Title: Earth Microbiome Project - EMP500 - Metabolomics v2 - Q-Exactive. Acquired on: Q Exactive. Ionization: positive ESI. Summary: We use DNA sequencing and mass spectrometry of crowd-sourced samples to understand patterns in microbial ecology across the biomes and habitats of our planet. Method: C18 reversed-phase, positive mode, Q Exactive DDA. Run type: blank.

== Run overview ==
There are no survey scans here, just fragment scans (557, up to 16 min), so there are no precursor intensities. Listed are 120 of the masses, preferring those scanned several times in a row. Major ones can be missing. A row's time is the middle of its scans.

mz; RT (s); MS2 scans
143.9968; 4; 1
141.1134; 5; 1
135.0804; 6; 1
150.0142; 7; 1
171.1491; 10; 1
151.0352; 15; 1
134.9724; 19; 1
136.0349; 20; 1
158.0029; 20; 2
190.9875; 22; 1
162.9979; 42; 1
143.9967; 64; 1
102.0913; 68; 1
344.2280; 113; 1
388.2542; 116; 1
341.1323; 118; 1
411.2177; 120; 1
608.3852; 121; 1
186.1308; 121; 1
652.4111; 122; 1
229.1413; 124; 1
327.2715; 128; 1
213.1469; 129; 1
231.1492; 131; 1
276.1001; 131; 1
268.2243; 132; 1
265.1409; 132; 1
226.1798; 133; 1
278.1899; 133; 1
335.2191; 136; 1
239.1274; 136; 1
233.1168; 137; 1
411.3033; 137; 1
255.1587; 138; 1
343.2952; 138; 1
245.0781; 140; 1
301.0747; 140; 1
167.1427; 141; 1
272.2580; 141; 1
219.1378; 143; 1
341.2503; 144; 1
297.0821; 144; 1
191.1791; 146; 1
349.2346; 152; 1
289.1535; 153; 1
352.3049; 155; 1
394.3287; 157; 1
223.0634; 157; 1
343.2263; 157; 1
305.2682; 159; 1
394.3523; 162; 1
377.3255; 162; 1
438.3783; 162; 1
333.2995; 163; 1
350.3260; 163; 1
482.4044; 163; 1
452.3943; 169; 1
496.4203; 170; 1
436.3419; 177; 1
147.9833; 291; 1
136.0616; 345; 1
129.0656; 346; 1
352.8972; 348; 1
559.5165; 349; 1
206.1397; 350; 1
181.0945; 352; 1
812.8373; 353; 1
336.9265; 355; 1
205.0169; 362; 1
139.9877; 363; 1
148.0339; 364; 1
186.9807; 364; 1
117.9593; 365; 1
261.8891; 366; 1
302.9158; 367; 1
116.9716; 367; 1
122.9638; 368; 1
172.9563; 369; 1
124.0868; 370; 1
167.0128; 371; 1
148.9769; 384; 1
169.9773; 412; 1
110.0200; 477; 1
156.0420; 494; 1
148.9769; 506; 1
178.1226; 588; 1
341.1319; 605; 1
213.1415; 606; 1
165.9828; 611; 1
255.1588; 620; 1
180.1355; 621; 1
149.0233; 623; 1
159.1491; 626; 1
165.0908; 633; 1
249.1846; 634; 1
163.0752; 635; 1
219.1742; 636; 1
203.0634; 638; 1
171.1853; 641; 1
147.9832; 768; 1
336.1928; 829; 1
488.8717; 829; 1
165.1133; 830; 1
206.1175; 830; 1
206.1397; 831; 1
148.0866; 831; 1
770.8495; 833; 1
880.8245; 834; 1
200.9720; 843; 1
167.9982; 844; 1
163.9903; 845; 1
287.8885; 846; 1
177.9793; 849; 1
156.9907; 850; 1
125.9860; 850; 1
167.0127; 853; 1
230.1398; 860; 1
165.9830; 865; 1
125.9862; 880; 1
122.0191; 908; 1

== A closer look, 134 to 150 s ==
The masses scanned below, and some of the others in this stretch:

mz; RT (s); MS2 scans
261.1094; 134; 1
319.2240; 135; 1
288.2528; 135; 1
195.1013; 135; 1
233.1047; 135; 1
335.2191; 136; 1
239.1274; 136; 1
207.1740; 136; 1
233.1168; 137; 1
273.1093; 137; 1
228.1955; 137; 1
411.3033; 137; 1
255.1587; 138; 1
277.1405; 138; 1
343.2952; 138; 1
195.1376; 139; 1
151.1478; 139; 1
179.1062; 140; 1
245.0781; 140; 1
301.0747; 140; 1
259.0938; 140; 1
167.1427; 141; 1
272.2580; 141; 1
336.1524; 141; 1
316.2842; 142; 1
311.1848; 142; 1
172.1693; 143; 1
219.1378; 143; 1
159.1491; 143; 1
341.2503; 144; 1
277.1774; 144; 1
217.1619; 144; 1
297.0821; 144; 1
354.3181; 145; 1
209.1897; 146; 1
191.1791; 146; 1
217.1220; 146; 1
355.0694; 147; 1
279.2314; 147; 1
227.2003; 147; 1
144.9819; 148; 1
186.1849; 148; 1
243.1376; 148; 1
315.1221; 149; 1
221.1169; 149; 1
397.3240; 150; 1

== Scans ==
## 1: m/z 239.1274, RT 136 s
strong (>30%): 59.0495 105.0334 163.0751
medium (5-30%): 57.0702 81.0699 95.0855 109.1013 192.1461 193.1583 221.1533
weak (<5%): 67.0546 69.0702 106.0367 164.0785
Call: C13H19O4+; most likely C13H18O4 as [M+H]+. No structure assigned. Confidence 0.96. Likely class: Benzene and substituted derivatives.
Annotated peaks:
- 57.0702 C4H9+ loss of C9H10O4
- 59.0495 C3H7O+ loss of C10H12O3
- 67.0546 C5H7+ loss of C8H12O4
- 69.0702 C5H9+ loss of C8H10O4
- 81.0699 C6H9+ loss of C7H10O4
- 95.0855 C7H11+ loss of C6H8O4
- 105.0334 C7H5O+ loss of C6H14O3
- 109.1013 C8H13+ loss of C5H6O4
- 163.0751 C10H11O2+ loss of C3H8O2
Chance of each structure for C13H18O4 [M+H]+:
- 1-(2-hydroxypropoxy)propan-2-yl benzoate, CC(O)COCC(C)OC(=O)c1ccccc1 (10%)
- not listed (90%)

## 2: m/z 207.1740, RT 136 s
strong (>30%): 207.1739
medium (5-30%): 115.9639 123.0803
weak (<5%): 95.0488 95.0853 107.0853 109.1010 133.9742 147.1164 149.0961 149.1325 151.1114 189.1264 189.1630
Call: C14H23O+; most likely C14H22O as [M+H]+. No structure assigned. Confidence 0.83.
Annotated peaks:
- 95.0488 C6H7O+ loss of C8H16
- 95.0853 C7H11+ loss of C7H12O
- 107.0853 C8H11+ loss of C6H12O
- 109.1010 C8H13+ loss of C6H10O
- 123.0803 C8H11O+ loss of C6H12
- 147.1164 C11H15+ loss of C3H8O
- 149.0961 C10H13O+ loss of C4H10
- 149.1325 C11H17+ loss of C3H6O
- 151.1114 C10H15O+ loss of C4H8
- 189.1630 C14H21+ loss of H2O
- 207.1739 C14H23O+ precursor

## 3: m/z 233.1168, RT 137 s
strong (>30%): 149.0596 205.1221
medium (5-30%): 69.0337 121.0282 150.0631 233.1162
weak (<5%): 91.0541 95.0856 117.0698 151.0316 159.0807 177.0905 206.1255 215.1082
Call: Composition C14H17O3+; not identified further. Confidence 1.00.
Annotated peaks:
- 69.0337 C4H5O+ loss of C10H12O2
- 121.0282 C7H5O2+ loss of C7H12O
- 149.0596 C9H9O2+ loss of C5H8O
- 205.1221 C13H17O2+ loss of CO
- 233.1162 C14H17O3+ precursor

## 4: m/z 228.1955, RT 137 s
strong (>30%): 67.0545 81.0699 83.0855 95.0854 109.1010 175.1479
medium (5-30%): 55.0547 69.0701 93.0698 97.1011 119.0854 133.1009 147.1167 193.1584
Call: Composition C13H26NO2+; not identified further. Confidence 1.00. Likely class: Fatty Acyls.
Annotated peaks:
- 55.0547 C4H7+ loss of C9H19NO2
- 67.0545 C5H7+ loss of C8H19NO2
- 69.0701 C5H9+ loss of C8H17NO2
- 81.0699 C6H9+ loss of C7H17NO2
- 83.0855 C6H11+ loss of C7H15NO2
- 93.0698 C7H9+
- 95.0854 C7H11+ loss of C6H15NO2
- 97.1011 C7H13+ loss of C6H13NO2
- 109.1010 C8H13+ loss of C5H13NO2
- 119.0854 C9H11+
- 133.1009 C10H13+
- 147.1167 C11H15+
- 175.1479 C13H19+ loss of 2 H2O + NH3
- 193.1584 C13H21O+ loss of H2O + NH3

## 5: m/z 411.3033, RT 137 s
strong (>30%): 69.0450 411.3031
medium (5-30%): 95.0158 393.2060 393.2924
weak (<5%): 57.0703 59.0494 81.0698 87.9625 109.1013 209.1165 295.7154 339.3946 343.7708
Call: Neutral losses: H2O to 393.2924. Small ions: 109.1013 C8H13+, 81.0698 C6H9+, 69.0450 C3H5N2+, 59.0494 C3H7O+, 57.0703 C4H9+. Ranked ion formulas (unconfirmed): C23H43N2O2S+, score 0.46. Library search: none.

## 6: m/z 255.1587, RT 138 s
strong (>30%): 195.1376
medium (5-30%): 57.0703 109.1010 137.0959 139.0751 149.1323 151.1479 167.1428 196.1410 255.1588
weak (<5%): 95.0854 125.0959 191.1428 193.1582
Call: Composition C14H23O4+; not identified further. Confidence 0.99.
Annotated peaks:
- 57.0703 C4H9+ loss of C10H14O4
- 95.0854 C7H11+ loss of C7H12O4
- 109.1010 C8H13+ loss of C6H10O4
- 125.0959 C8H13O+ loss of C6H10O3
- 137.0959 C9H13O+ loss of C5H10O3
- 139.0751 C8H11O2+ loss of C6H12O2
- 149.1323 C11H17+ loss of C3H6O4
- 151.1479 C11H19+ loss of C3H4O4
- 167.1428 C11H19O+ loss of C3H4O3
- 191.1428 C13H19O+ loss of CH2O2 + H2O
- 195.1376 C12H19O2+ loss of C2H4O2
- 255.1588 C14H23O4+ precursor

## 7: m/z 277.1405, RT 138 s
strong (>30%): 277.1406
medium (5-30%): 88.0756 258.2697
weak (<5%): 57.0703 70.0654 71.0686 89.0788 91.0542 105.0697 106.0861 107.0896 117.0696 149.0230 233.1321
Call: Small ions: 106.0861 C4H12NO2+, 105.0697 C8H9+, 91.0542 C7H7+, 88.0756 C4H10NO+, 70.0654 C4H8N+, 57.0703 C4H9+. Commonly read as 91.0542 (benzyl or tropylium), 70.0654 (proline immonium), though other structures fit. No formula scored well. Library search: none.

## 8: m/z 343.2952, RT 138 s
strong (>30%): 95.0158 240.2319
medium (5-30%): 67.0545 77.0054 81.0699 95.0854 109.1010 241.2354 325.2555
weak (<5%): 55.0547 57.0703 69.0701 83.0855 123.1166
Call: Composition C19H39N2O3+; not identified further. Confidence 1.00. Likely class: Carboxylic acids and derivatives.
Annotated peaks:
- 57.0703 C4H9+
- 67.0545 C5H7+
- 69.0701 C5H9+
- 81.0699 C6H9+
- 83.0855 C6H11+
- 95.0854 C7H11+
- 109.1010 C8H13+
- 240.2319 C15H30NO+ loss of C4H9NO2

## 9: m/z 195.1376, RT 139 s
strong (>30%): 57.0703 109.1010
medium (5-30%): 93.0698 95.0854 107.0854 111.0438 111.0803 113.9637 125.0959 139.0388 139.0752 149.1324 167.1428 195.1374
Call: Composition C12H19O2+; not identified further. Confidence 1.00.
Annotated peaks:
- 57.0703 C4H9+ loss of C8H10O2
- 93.0698 C7H9+ loss of C5H10O2
- 95.0854 C7H11+ loss of C5H8O2
- 107.0854 C8H11+ loss of C4H8O2
- 109.1010 C8H13+ loss of C4H6O2
- 111.0438 C6H7O2+ loss of C6H12
- 111.0803 C7H11O+ loss of C5H8O
- 125.0959 C8H13O+ loss of C4H6O
- 139.0752 C8H11O2+ loss of C4H8
- 149.1324 C11H17+ loss of CH2O2
- 167.1428 C11H19O+ loss of CO
- 195.1374 C12H19O2+ precursor

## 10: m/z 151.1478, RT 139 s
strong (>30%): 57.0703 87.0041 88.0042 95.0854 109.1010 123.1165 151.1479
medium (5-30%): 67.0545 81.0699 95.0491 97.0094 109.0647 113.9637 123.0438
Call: Composition C11H19+; not identified further. Confidence 1.00.
Annotated peaks:
- 57.0703 C4H9+ loss of C7H10
- 67.0545 C5H7+ loss of C6H12
- 81.0699 C6H9+ loss of C5H10
- 95.0854 C7H11+ loss of C4H8
- 109.1010 C8H13+ loss of C3H6
- 123.1165 C9H15+ loss of C2H4
- 151.1479 C11H19+ precursor

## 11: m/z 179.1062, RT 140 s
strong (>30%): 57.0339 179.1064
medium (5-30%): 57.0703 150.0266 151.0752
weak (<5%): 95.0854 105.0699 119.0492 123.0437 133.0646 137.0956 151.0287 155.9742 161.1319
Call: C11H15O2+; most likely C11H14O2 as [M+H]+. No structure assigned. Confidence 0.92.
Annotated peaks:
- 57.0339 C3H5O+ loss of C8H10O
- 57.0703 C4H9+ loss of C7H6O2
- 105.0699 C8H9+ loss of C3H6O2
- 123.0437 C7H7O2+ loss of C4H8
- 133.0646 C9H9O+ loss of C2H6O
- 151.0752 C9H11O2+ loss of C2H4
- 179.1064 C11H15O2+ precursor
Chance of each structure for C11H14O2 [M+H]+:
- 1-(4-ethoxyphenyl)propan-1-one, CCOc1ccc(C(=O)CC)cc1 (19%)
- 5-phenylvaleric acid, O=C(O)CCCCc1ccccc1 (5%)
- not listed (76%)

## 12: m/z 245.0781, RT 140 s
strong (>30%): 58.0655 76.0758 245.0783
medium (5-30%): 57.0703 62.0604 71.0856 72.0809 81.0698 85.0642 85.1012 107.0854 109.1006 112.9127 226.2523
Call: Small ions: 109.1006 C8H13+, 107.0854 C8H11+, 85.1012 C6H13+, 81.0698 C6H9+, 76.0758 C3H10NO+, 72.0809 C4H10N+, 71.0856 C5H11+, 62.0604 C2H8NO+, 58.0655 C3H8N+, 57.0703 C4H9+. No formula scored well. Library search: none.

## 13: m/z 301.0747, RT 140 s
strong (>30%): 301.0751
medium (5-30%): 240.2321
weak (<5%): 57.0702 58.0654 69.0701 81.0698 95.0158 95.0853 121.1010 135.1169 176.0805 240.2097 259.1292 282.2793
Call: Ion formula probably C18H15NaOP+. This ion alone may not settle the call.

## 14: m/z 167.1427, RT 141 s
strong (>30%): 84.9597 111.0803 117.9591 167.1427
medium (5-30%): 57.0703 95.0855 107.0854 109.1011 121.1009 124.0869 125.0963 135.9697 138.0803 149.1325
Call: Ion formula probably C11H19O+. Confidence 0.86.
Annotated peaks:
- 57.0703 C4H9+ loss of C7H10O
- 95.0855 C7H11+ loss of C4H8O
- 107.0854 C8H11+ loss of C3H8O
- 109.1011 C8H13+ loss of C3H6O
- 111.0803 C7H11O+ loss of C4H8
- 121.1009 C9H13+ loss of C2H6O
- 125.0963 C8H13O+ loss of C3H6
- 149.1325 C11H17+ loss of H2O
- 167.1427 C11H19O+ precursor

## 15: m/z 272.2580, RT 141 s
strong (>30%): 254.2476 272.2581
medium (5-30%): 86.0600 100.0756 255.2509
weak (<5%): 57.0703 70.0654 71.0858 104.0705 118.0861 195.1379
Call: C16H34NO2+; most likely C16H33NO2 as [M+H]+. No structure assigned. Confidence 0.81.
Annotated peaks:
- 86.0600 C4H8NO+ loss of C12H26O
- 100.0756 C5H10NO+ loss of C11H24O
- 254.2476 C16H32NO+ loss of H2O
- 272.2581 C16H34NO2+ precursor
Chance of each structure for C16H33NO2 [M+H]+:
- CCCCCCCCCCCCN1CCOC(O)C1 (in silico) (11%)
- not listed (89%)

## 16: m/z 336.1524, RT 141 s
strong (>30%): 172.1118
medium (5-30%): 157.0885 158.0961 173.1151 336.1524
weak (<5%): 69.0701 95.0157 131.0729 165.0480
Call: C20H22N3S+; most likely C20H21N3S as [M+H]+. No structure assigned. Confidence 0.78.
Annotated peaks:
- 157.0885 C11H11N+•
- 158.0961 C11H12N+ loss of C9H10N2S
- 172.1118 C12H14N+ loss of C8H8N2S
- 336.1524 C20H22N3S+ precursor

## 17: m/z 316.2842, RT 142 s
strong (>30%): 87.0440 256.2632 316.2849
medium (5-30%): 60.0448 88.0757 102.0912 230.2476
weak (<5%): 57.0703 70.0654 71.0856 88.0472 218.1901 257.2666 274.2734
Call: Tentatively 2-[dodecyl(2-hydroxyethyl)amino]ethyl acetate, CCCCCCCCCCCCN(CCO)CCOC(C)=O or a related isomer (C18H37NO3, [M+H]+). Confidence 0.51.
Annotated peaks:
- 60.0448 C2H6NO+
- 70.0654 C4H8N+
- 87.0440 C4H7O2+
- 88.0757 C4H10NO+
- 102.0912 C5H12NO+
- 230.2476 C14H32NO+ loss of C4H6O2
- 256.2632 C16H34NO+ loss of C2H4O2
- 316.2849 C18H38NO3+ precursor
Chance of each structure for C18H37NO3 [M+H]+:
- 2-[dodecyl(2-hydroxyethyl)amino]ethyl acetate, CCCCCCCCCCCCN(CCO)CCOC(C)=O (35%)
- not listed (65%)

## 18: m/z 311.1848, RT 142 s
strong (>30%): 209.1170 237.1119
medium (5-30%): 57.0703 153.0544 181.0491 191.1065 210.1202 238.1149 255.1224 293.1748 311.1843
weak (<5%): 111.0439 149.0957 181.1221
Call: C17H27O5+; most likely C17H26O5 as [M+H]+. No structure assigned. Confidence 0.83.
Annotated peaks:
- 57.0703 C4H9+
- 111.0439 C6H7O2+
- 153.0544 C8H9O3+ loss of C9H18O2
- 181.0491 C9H9O4+ loss of C8H18O
- 191.1065 C12H15O2+ loss of C5H12O3
- 209.1170 C12H17O3+ loss of C5H10O2
- 237.1119 C13H17O4+ loss of C4H10O
- 255.1224 C13H19O5+ loss of C4H8
- 293.1748 C17H25O4+ loss of H2O
- 311.1843 C17H27O5+ precursor

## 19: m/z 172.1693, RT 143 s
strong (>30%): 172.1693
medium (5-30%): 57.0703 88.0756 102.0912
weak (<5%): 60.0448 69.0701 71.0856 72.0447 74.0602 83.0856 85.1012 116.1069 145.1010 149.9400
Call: [M+H]+ of C10H21NO, probably Decanamide, CCCCCCCCCC(N)=O. Confidence 0.72. Likely class: Fatty Acyls.
Annotated peaks:
- 57.0703 C4H9+ (*CCCC)
- 60.0448 C2H6NO+ loss of C8H16
- 69.0701 C5H9+ loss of C5H13NO
- 71.0856 C5H11+ (*CCCCC)
- 72.0447 C3H6NO+ loss of C7H16
- 74.0602 C3H8NO+ loss of C7H14
- 83.0856 C6H11+ loss of C4H11NO
- 85.1012 C6H13+ (*CCCCCC)
- 88.0756 C4H10NO+ (*CCCC(N)=O)
- 102.0912 C5H12NO+ (*CCCCC(N)=O)
- 116.1069 C6H14NO+ (*CCCCCC(N)=O)
- 172.1693 C10H22NO+ precursor
Chance of each structure for C10H21NO [M+H]+:
- Decanamide, CCCCCCCCCC(N)=O (72%)
- not listed (28%)

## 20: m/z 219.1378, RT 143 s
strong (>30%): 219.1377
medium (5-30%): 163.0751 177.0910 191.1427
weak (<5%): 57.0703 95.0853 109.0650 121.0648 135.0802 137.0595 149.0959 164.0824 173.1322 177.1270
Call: Composition C14H19O2+; not identified further. Confidence 0.99.
Annotated peaks:
- 57.0703 C4H9+ loss of C10H10O2
- 95.0853 C7H11+ loss of C7H8O2
- 109.0650 C7H9O+ loss of C7H10O
- 121.0648 C8H9O+ loss of C6H10O
- 135.0802 C9H11O+ loss of C5H8O
- 137.0595 C8H9O2+ loss of C6H10
- 149.0959 C10H13O+ loss of C4H6O
- 163.0751 C10H11O2+ loss of C4H8
- 164.0824 C10H12O2+•
- 173.1322 C13H17+ loss of CH2O2
- 177.0910 C11H13O2+ loss of C3H6
- 177.1270 C12H17O+ loss of C2H2O
- 191.1427 C13H19O+ loss of CO
- 219.1377 C14H19O2+ precursor

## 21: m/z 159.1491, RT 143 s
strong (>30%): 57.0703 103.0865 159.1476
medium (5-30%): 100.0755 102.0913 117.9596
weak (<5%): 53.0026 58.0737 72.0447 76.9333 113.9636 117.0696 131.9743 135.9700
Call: Likely N-Nitrosodibutylamine (NDBA), CCCCN(CCCC)N=O or a close isomer (C8H18N2O, [M+H]+). Confidence 0.70. Likely class: Organonitrogen compounds.
Annotated peaks:
- 57.0703 C4H9+ loss of C4H10N2O
- 100.0755 C5H10NO+ loss of C3H9N
- 102.0913 C5H12NO+ loss of C3H7N
- 103.0865 C4H11N2O+ loss of C4H8
- 159.1476 C8H19N2O+ precursor
Chance of each structure for C8H18N2O [M+H]+:
- N-Nitrosodibutylamine (NDBA), CCCCN(CCCC)N=O (38%)
- N,N-bis(2-methylpropyl)nitrous amide, CC(C)CN(CC(C)C)N=O (9%)
- not listed (53%)

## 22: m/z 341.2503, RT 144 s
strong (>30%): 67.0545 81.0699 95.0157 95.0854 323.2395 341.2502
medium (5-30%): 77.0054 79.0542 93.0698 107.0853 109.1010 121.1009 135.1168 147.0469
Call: Neutral losses: H2O to 323.2395. Ranked ion formulas (unconfirmed): C20H37O2S+, score 0.83. Assuming C20H37O2S+: assigned ions: 323.2395 C20H35OS+, 147.0469 C6H11O2S+, 135.1168 C10H15+, 121.1009 C9H13+, 109.1010 C8H13+, 107.0853 C8H11+, 95.0854 C7H11+, 95.0157 C2H7O2S+, 93.0698 C7H9+, 81.0699 C6H9+, 79.0542 C6H7+, 77.0054 C2H5OS+, 67.0545 C5H7+. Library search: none.

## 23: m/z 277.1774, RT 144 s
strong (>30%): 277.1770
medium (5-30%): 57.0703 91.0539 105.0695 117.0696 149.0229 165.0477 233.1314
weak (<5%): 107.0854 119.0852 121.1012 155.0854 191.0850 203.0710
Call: Ion formula probably C15H26NaO3+.

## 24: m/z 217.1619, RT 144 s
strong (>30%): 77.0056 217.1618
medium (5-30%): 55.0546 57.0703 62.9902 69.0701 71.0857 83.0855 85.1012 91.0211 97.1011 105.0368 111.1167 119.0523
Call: C12H25OS+; most likely C12H24OS as [M+H]+. No structure assigned. Confidence 0.83.
Annotated peaks:
- 55.0546 C4H7+ loss of C8H18OS
- 57.0703 C4H9+ loss of C8H16OS
- 62.9902 CH3OS+ loss of C11H22
- 69.0701 C5H9+ loss of C7H16OS
- 71.0857 C5H11+ loss of C7H14OS
- 77.0056 C2H5OS+ loss of C10H20
- 83.0855 C6H11+ loss of C6H14OS
- 85.1012 C6H13+ loss of C6H12OS
- 91.0211 C3H7OS+ loss of C9H18
- 97.1011 C7H13+ loss of C5H12OS
- 105.0368 C4H9OS+ loss of C8H16
- 111.1167 C8H15+ loss of C4H10OS
- 119.0523 C5H11OS+ loss of C7H14
- 217.1618 C12H25OS+ precursor

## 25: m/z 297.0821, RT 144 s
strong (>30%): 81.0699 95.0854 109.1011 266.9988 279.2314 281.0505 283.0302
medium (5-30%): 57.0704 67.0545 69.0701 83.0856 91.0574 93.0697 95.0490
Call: Small ions: 95.0854 C7H11+, 95.0490 C6H7O+, 93.0697 C7H9+, 83.0856 C6H11+, 81.0699 C6H9+, 69.0701 C5H9+, 67.0545 C5H7+, 57.0704 C4H9+. No formula scored well. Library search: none.

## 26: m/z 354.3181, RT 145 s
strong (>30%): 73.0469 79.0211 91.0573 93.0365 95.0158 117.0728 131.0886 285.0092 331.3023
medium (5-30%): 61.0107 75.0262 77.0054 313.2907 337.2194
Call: No formula scored well. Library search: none.

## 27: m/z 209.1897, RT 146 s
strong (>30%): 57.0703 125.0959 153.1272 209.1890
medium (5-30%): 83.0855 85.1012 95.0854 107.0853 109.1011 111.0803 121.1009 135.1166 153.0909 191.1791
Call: Composition C14H25O+; not identified further. Confidence 1.00.
Annotated peaks:
- 57.0703 C4H9+ loss of C10H16O
- 83.0855 C6H11+ loss of C8H14O
- 85.1012 C6H13+ loss of C8H12O
- 95.0854 C7H11+ loss of C7H14O
- 107.0853 C8H11+ loss of C6H14O
- 109.1011 C8H13+ loss of C6H12O
- 111.0803 C7H11O+ loss of C7H14
- 121.1009 C9H13+ loss of C5H12O
- 125.0959 C8H13O+ loss of C6H12
- 135.1166 C10H15+ loss of C4H10O
- 153.1272 C10H17O+ loss of C4H8
- 191.1791 C14H23+ loss of H2O
- 209.1890 C14H25O+ precursor
Chance of each structure for C14H26O2 [M+H-H2O]+:
- 2,4,7,9-Tetramethyl-5-decyne-4,7-diol, CC(C)CC(C)(O)C#CC(C)(O)CC(C)C (21%)
- not listed (79%)

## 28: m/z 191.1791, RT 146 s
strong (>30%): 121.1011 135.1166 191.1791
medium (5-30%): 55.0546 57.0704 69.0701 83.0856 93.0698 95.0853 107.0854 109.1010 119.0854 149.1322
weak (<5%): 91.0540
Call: Composition C14H23+; not identified further. Confidence 1.00.
Annotated peaks:
- 55.0546 C4H7+ loss of C10H16
- 57.0704 C4H9+ loss of C10H14
- 69.0701 C5H9+ loss of C9H14
- 83.0856 C6H11+ loss of C8H12
- 91.0540 C7H7+ loss of C7H16
- 93.0698 C7H9+ loss of C7H14
- 95.0853 C7H11+ loss of C7H12
- 107.0854 C8H11+ loss of C6H12
- 109.1010 C8H13+ loss of C6H10
- 119.0854 C9H11+ loss of C5H12
- 121.1011 C9H13+ loss of C5H10
- 135.1166 C10H15+ loss of C4H8
- 149.1322 C11H17+ loss of C3H6
- 191.1791 C14H23+ precursor

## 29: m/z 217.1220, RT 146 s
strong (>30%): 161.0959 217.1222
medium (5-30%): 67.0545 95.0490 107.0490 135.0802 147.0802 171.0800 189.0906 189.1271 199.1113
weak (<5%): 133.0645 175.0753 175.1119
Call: Composition C14H17O2+; not identified further. Confidence 0.99.
Annotated peaks:
- 67.0545 C5H7+ loss of C9H10O2
- 95.0490 C6H7O+ loss of C8H10O
- 107.0490 C7H7O+ loss of C7H10O
- 133.0645 C9H9O+ loss of C5H8O
- 135.0802 C9H11O+ loss of C5H6O
- 147.0802 C10H11O+ loss of C4H6O
- 161.0959 C11H13O+ loss of C3H4O
- 171.0800 C12H11O+ loss of C2H6O
- 175.0753 C11H11O2+ loss of C3H6
- 175.1119 C12H15O+ loss of C2H2O
- 189.0906 C12H13O2+ loss of C2H4
- 189.1271 C13H17O+ loss of CO
- 199.1113 C14H15O+ loss of H2O
- 217.1222 C14H17O2+ precursor

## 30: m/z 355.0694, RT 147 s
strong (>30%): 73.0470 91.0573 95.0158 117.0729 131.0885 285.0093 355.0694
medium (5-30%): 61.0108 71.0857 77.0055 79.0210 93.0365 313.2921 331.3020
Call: Reads as siloxane background ion. A better scan would help confirm this. Confidence 0.93.

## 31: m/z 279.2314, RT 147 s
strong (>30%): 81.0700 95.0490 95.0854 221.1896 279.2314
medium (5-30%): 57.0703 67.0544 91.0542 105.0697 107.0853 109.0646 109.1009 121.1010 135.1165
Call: Composition C18H31O2+; not identified further. Confidence 0.99.
Annotated peaks:
- 57.0703 C4H9+
- 67.0544 C5H7+
- 81.0700 C6H9+ loss of C12H22O2
- 91.0542 C7H7+ loss of C11H24O2
- 95.0490 C6H7O+ loss of C12H24O
- 95.0854 C7H11+ loss of C11H20O2
- 105.0697 C8H9+ loss of C10H22O2
- 107.0853 C8H11+ loss of C10H20O2
- 109.0646 C7H9O+ loss of C11H22O
- 109.1009 C8H13+ loss of C10H18O2
- 121.1010 C9H13+ loss of C9H18O2
- 135.1165 C10H15+ loss of C8H16O2
- 221.1896 C15H25O+ loss of C3H6O
- 279.2314 C18H31O2+ precursor

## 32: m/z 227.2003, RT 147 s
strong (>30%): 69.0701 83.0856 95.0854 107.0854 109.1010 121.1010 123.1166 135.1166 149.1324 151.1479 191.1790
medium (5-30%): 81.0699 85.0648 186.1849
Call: C14H27O2+; most likely C14H26O2 as [M+H]+. No structure assigned. Confidence 0.96.
Annotated peaks:
- 69.0701 C5H9+ loss of C9H18O2
- 81.0699 C6H9+ loss of C8H18O2
- 83.0856 C6H11+ loss of C8H16O2
- 85.0648 C5H9O+ loss of C9H18O
- 95.0854 C7H11+ loss of C7H16O2
- 107.0854 C8H11+
- 109.1010 C8H13+ loss of C6H14O2
- 121.1010 C9H13+
- 123.1166 C9H15+ loss of C5H12O2
- 149.1324 C11H17+
- 151.1479 C11H19+ loss of C3H8O2
- 191.1790 C14H23+ loss of 2 H2O

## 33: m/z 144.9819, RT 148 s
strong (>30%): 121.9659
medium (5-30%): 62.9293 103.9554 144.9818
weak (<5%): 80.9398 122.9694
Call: Reads as inorganic or metal-containing ion. Confidence 0.80.

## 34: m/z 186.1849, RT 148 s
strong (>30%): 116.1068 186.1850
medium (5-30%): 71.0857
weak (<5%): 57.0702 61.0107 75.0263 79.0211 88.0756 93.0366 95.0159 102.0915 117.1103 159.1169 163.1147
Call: C11H24NO+; most likely C11H23NO as [M+H]+. No structure assigned. Confidence 0.98.
Annotated peaks:
- 71.0857 C5H11+ loss of C6H13NO
- 116.1068 C6H14NO+ loss of C5H10
- 186.1850 C11H24NO+ precursor
Chance of each structure for C11H23NO [M+H]+:
- CCC(C)CNC(=O)C(C)C(C)C (in silico) (14%)
- 3-methyl-N-(2-methylbutyl)pentanamide, CCC(C)CNC(=O)CC(C)CC (4%)
- not listed (82%)

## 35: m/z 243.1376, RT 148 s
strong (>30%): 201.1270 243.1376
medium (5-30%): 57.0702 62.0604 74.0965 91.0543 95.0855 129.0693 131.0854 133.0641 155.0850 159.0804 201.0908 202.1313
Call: C16H19O2+; most likely C16H18O2 as [M+H]+. No structure assigned. Confidence 0.87.
Annotated peaks:
- 57.0702 C4H9+ loss of C12H10O2
- 91.0543 C7H7+ loss of C9H12O2
- 95.0855 C7H11+ loss of C9H8O2
- 129.0693 C10H9+ loss of C6H10O2
- 131.0854 C10H11+ loss of C6H8O2
- 133.0641 C9H9O+ loss of C7H10O
- 155.0850 C12H11+ loss of C4H8O2
- 159.0804 C11H11O+ loss of C5H8O
- 201.0908 C13H13O2+ loss of C3H6
- 201.1270 C14H17O+ loss of C2H2O
- 243.1376 C16H19O2+ precursor

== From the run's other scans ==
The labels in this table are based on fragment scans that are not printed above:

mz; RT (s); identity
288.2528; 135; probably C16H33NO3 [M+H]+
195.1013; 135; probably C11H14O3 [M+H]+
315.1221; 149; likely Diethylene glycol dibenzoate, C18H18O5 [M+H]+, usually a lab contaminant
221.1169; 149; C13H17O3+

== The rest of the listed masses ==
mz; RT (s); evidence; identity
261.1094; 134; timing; probably [M+Na]+ of the molecule that gives 239.1274 (C13H18O4)
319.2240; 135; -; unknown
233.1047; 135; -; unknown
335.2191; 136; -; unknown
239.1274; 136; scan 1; probably C13H18O4 [M+H]+
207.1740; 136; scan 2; probably C14H22O [M+H]+
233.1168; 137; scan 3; C14H17O3+
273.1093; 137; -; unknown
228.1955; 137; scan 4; C13H26NO2+
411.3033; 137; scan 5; unknown
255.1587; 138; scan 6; C14H23O4+
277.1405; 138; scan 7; unknown
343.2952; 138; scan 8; C19H39N2O3+
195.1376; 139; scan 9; C12H19O2+
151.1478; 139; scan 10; C11H19+
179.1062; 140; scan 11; probably C11H14O2 [M+H]+
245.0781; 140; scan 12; unknown
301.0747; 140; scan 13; tentatively C18H15NaOP+
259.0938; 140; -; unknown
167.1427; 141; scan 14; tentatively C11H19O+
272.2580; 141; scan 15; probably C16H33NO2 [M+H]+
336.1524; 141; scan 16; probably C20H21N3S [M+H]+
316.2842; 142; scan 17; tentatively 2-[dodecyl(2-hydroxyethyl)amino]ethyl acetate or an isomer, C18H37NO3 [M+H]+, usually a lab contaminant
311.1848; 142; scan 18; probably C17H26O5 [M+H]+
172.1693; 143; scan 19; likely Decanamide, C10H21NO [M+H]+
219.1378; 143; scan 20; C14H19O2+
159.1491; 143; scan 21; likely N-Nitrosodibutylamine (NDBA) or an isomer, C8H18N2O [M+H]+
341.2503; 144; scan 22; unknown
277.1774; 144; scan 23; tentatively C15H26NaO3+
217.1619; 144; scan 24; probably C12H24OS [M+H]+
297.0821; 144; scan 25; unknown
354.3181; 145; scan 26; unknown
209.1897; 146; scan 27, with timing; probably [M+H-H2O]+ of the molecule that gives 227.2003 (C14H26O2)
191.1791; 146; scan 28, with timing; probably [M+H-2H2O]+ of the molecule that gives 227.2003 (C14H26O2)
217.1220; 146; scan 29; C14H17O2+
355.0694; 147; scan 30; probably a siloxane background ion
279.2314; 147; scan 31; C18H31O2+
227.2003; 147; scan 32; probably C14H26O2 [M+H]+
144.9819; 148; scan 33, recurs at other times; probably an inorganic or metal-containing ion (perhaps background, or a peak's tail)
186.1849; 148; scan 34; probably C11H23NO [M+H]+
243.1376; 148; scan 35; probably C16H18O2 [M+H]+
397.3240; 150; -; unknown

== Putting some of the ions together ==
- At 136 s, 2 masses probably come from one molecule, C13H18O4: 239.1274 [M+H]+ and 261.1094 [M+Na]+.
- At 147 s, 3 masses probably come from one molecule, C14H26O2: 227.2003 [M+H]+, 209.1897 [M+H-H2O]+ and 191.1791 [M+H-2H2O]+.